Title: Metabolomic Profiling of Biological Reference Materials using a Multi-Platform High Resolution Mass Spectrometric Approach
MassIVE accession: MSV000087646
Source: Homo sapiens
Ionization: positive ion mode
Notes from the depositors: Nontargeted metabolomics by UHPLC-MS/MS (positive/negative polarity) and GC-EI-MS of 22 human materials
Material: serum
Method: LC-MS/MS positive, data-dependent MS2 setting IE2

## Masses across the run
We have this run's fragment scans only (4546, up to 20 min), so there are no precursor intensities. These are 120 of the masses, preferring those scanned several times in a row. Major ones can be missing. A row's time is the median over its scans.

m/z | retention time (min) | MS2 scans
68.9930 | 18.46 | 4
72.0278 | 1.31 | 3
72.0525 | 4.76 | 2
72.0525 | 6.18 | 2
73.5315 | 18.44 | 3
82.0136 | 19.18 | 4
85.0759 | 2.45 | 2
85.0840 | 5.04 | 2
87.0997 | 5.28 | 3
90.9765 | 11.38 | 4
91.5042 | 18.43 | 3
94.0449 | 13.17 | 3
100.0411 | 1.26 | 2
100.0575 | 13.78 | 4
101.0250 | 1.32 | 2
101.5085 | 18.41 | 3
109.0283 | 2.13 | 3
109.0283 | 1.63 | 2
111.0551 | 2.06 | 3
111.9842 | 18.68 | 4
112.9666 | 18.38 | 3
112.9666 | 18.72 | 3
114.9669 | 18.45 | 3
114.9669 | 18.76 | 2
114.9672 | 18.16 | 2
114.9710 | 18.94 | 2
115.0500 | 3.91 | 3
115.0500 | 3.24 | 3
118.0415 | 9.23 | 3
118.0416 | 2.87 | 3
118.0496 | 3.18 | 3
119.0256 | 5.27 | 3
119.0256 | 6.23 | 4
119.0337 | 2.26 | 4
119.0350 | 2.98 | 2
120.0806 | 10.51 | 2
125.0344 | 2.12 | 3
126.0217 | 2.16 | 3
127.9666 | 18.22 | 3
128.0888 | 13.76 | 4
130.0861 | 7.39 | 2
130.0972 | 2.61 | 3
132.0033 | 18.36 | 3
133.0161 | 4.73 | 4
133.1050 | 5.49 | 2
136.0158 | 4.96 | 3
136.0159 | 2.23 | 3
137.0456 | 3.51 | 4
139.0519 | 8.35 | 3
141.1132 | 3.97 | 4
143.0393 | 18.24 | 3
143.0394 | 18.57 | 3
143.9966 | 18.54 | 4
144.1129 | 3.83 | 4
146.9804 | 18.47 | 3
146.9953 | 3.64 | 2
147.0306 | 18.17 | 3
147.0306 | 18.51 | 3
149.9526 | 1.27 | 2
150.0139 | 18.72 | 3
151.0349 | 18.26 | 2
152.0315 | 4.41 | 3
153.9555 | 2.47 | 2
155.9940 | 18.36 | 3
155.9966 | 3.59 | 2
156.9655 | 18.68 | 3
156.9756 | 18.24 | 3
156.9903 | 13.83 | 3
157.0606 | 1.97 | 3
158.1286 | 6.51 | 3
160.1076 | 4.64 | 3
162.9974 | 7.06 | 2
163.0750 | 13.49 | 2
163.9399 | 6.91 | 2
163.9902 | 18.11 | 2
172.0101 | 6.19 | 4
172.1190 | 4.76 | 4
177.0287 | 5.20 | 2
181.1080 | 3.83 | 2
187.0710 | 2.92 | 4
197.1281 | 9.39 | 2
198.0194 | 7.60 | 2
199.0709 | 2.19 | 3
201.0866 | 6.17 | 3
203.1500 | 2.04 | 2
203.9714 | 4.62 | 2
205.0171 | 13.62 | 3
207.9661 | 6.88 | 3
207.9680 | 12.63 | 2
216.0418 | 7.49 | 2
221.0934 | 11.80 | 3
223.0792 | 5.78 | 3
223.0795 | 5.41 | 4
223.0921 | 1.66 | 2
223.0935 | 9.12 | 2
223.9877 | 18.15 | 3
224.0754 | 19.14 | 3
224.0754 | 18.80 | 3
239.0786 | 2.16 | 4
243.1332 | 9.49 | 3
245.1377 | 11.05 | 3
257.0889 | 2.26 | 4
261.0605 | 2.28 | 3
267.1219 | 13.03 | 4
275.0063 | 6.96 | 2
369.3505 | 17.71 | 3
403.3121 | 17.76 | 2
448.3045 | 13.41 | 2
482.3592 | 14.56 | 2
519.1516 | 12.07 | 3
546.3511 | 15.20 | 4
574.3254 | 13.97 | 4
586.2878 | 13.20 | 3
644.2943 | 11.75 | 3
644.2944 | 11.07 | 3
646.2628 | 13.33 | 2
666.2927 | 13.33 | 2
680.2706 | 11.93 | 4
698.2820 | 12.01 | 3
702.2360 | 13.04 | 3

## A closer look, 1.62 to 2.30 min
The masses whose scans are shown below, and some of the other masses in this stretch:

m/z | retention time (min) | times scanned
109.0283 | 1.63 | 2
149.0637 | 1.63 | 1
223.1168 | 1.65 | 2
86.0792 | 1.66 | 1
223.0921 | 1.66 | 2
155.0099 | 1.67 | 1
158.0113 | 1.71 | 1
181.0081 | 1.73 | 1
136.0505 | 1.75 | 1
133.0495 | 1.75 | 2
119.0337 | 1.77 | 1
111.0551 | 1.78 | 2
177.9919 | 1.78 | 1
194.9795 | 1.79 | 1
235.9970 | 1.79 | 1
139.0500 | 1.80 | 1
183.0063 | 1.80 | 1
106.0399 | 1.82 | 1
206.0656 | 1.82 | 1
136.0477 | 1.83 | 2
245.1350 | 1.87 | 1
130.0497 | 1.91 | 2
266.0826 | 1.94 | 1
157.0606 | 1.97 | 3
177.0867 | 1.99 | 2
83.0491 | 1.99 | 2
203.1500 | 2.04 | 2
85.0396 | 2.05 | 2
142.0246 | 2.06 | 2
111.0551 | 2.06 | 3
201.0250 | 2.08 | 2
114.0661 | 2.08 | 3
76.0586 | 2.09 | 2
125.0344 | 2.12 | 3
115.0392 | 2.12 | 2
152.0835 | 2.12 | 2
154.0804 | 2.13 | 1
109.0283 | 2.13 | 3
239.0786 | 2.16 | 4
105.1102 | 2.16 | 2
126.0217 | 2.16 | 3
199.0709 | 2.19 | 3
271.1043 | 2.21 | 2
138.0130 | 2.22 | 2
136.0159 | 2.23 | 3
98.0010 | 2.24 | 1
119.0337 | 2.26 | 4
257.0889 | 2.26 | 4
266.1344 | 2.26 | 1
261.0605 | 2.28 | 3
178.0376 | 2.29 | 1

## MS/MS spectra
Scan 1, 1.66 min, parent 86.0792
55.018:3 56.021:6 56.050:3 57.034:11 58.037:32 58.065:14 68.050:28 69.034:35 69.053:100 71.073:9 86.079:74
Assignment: Neutral losses: NH3 to 69.053. Composition C4H9N2+; not identified further. What was isolated is the M+1 isotope of that ion.

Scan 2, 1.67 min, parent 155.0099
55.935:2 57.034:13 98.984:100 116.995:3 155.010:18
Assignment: Neutral losses: H3PO4 to 57.034. Fragment formulas: 98.984 H4O4P+, 57.034 C3H5O+. Composition C3H8O5P+; not identified further.

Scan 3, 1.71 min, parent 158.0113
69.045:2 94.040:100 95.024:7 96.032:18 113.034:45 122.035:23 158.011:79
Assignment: Neutral losses: HCl to 122.035. Fragments: 122.035 C5H4N3O+, 94.040 C4H4N3+. C5H5ClN3O+; most likely C5H4ClN3O as [M+H]+. No structure assigned.

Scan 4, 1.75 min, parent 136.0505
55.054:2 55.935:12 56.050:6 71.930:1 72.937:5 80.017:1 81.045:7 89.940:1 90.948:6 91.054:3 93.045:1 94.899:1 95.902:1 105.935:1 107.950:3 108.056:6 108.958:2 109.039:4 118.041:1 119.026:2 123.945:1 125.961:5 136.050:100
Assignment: Neutral losses: HCN to 109.039, CO to 108.056. Tentative composition C6H6N3O+. This spectrum alone may not be enough to confirm it.

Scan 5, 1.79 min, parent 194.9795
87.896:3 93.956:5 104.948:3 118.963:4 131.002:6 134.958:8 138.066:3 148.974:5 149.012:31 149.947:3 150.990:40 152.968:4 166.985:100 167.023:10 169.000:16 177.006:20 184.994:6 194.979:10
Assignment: Neutral losses: CO to 166.985, CO2 to 150.990. Tentative composition C5H4KN2O4+. This ion alone may not settle the call.

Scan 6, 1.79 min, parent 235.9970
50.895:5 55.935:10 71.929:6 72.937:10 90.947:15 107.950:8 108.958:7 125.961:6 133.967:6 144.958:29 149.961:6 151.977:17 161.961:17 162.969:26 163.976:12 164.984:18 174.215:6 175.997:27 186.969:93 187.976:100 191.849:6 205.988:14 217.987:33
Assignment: Reads as inorganic or metal-containing ion.

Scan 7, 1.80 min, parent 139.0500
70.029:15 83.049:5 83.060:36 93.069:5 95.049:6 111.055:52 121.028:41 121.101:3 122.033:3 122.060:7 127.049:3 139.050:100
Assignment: Neutral losses: CO to 111.055. Assigned ions: 111.055 C5H7N2O+, 83.060 C4H7N2+, 83.049 C5H7O+, 70.029 C3H4NO+. C6H7N2O2+; most likely C6H6N2O2 as [M+H]+. No structure assigned.

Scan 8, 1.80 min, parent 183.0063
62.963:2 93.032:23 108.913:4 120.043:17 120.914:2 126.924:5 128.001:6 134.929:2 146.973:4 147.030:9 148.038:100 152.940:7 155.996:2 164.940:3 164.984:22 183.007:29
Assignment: Tentative composition C6H4ClN4O+.

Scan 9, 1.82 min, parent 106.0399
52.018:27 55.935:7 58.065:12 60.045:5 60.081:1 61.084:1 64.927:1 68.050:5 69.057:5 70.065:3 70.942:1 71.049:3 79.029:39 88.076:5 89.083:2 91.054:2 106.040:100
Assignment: Neutral losses: HCN to 79.029. Fragments: 79.029 C4H3N2+, 52.018 C3H2N+. C5H4N3+; most likely C5H3N3 as [M+H]+. No structure assigned.
Candidates for C5H3N3 [M+H]+, with the chance of each:
- 0.36 Pyrazinecarbonitrile, N#Cc1cnccn1
- 0.64 other

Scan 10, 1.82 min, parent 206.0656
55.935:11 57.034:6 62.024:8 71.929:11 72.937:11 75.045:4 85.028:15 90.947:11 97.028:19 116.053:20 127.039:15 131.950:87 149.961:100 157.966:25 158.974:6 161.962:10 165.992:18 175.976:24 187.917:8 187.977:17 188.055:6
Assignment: Tentative composition C7H12NO6+. This ion alone may not settle the call. Some main peaks are unassigned, so the spectrum may be mixed.

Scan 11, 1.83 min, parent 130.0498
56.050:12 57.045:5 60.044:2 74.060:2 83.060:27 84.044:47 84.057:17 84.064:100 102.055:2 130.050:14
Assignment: Neutral losses: CH2O2 to 84.044, C2H2O3 to 56.050. Tentative composition C5H8NO3+.

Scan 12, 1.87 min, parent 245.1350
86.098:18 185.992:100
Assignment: Tentative composition C8H17N6O3+. This ion alone may not settle the call. Some main peaks are unassigned, so the spectrum may be mixed.

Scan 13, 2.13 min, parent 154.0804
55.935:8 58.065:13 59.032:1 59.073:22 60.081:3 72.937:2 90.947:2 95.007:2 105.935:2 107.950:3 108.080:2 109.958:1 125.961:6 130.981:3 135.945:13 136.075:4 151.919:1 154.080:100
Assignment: No confident match or formula.

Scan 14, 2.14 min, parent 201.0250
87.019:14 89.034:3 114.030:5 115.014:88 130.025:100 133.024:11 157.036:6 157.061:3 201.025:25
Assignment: Peaks explained: 130.025 C3H4N3O3+, 115.014 C3H3N2O3+. C5H5N4O5+; most likely C5H4N4O5 as [M+H]+. No structure assigned.

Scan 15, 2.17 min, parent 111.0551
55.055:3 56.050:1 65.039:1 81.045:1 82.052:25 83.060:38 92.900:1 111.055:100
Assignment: Neutral losses: CO to 83.060. Assigned ions: 83.060 C4H7N2+, 55.055 C4H7+. Likely Imidazole-4-acetaldehyde, O=CCc1c[nH]cn1 (C5H6N2O, [M+H]+). Class: Azoles.
Candidates for C5H6N2O [M+H]+, with the chance of each:
- 0.74 Imidazole-4-acetaldehyde, O=CCc1c[nH]cn1
- 0.26 other

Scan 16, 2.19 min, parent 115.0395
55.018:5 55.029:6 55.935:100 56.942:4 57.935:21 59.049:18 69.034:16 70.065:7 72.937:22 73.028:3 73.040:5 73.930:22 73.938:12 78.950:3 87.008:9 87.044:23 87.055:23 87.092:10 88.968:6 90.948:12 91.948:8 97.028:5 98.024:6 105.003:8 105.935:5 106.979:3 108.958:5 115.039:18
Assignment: Neutral losses: CO to 87.044, CH2O2 to 69.034. Small ions: 87.044 C4H7O2+, 87.008 C3H3O3+, 69.034 C4H5O+, 59.049 C3H7O+, 55.029 C2H3N2+.

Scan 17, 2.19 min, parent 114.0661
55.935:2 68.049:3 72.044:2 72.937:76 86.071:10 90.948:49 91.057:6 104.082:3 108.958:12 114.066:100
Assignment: Neutral losses: CO to 86.071. Composition C4H8N3O+; not identified further. A better scan would help confirm this. Some main peaks are unassigned, so the spectrum may be mixed.

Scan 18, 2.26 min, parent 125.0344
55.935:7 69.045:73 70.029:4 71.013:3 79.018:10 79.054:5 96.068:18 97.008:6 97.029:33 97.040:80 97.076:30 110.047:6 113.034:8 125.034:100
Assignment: Peaks explained: 97.040 C4H5N2O+, 70.029 C3H4NO+, 69.045 C3H5N2+. Composition C5H5N2O2+; not identified further. May be an in-source fragment.

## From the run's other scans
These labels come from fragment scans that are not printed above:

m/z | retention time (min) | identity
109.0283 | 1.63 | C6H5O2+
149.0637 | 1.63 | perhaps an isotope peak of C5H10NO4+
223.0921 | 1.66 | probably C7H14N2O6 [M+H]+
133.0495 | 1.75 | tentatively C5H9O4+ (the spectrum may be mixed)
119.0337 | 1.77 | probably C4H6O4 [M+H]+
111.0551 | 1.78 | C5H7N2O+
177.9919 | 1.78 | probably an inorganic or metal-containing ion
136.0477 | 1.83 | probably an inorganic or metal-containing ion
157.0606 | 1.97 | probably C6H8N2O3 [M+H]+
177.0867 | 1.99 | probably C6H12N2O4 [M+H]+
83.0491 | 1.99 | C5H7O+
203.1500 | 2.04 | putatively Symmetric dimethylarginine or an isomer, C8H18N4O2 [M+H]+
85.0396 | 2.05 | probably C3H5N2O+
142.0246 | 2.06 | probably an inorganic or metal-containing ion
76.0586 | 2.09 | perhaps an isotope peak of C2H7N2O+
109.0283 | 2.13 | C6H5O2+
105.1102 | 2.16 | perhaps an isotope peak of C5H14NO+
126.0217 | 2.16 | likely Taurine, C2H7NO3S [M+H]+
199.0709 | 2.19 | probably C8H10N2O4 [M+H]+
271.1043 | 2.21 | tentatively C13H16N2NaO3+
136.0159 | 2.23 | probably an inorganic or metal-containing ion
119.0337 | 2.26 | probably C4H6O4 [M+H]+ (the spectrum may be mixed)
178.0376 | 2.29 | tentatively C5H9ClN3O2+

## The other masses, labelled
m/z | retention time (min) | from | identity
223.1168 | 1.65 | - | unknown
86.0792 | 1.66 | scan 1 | perhaps an isotope peak of C4H9N2+
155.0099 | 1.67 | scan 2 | C3H8O5P+
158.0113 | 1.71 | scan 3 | probably C5H4ClN3O [M+H]+
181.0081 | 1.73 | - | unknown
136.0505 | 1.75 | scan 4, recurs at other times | tentatively C6H6N3O+ (perhaps background, or a peak's tail)
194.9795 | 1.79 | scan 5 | tentatively C5H4KN2O4+
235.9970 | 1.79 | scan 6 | probably an inorganic or metal-containing ion
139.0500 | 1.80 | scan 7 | probably C6H6N2O2 [M+H]+
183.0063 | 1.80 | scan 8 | tentatively C6H4ClN4O+
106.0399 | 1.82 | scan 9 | probably C5H3N3 [M+H]+
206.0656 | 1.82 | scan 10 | tentatively C7H12NO6+ (the spectrum may be mixed)
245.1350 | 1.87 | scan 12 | tentatively C8H17N6O3+ (the spectrum may be mixed)
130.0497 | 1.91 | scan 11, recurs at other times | tentatively C5H8NO3+ (perhaps background, or a peak's tail)
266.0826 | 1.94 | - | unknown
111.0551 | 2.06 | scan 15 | likely Imidazole-4-acetaldehyde, C5H6N2O [M+H]+
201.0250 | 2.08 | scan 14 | probably C5H4N4O5 [M+H]+
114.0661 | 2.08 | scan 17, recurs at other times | probably C4H8N3O+ (the spectrum may be mixed) (perhaps background, or a peak's tail)
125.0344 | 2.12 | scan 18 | C5H5N2O2+
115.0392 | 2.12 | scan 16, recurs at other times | unknown (perhaps background, or a peak's tail)
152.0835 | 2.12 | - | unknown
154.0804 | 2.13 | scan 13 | unknown
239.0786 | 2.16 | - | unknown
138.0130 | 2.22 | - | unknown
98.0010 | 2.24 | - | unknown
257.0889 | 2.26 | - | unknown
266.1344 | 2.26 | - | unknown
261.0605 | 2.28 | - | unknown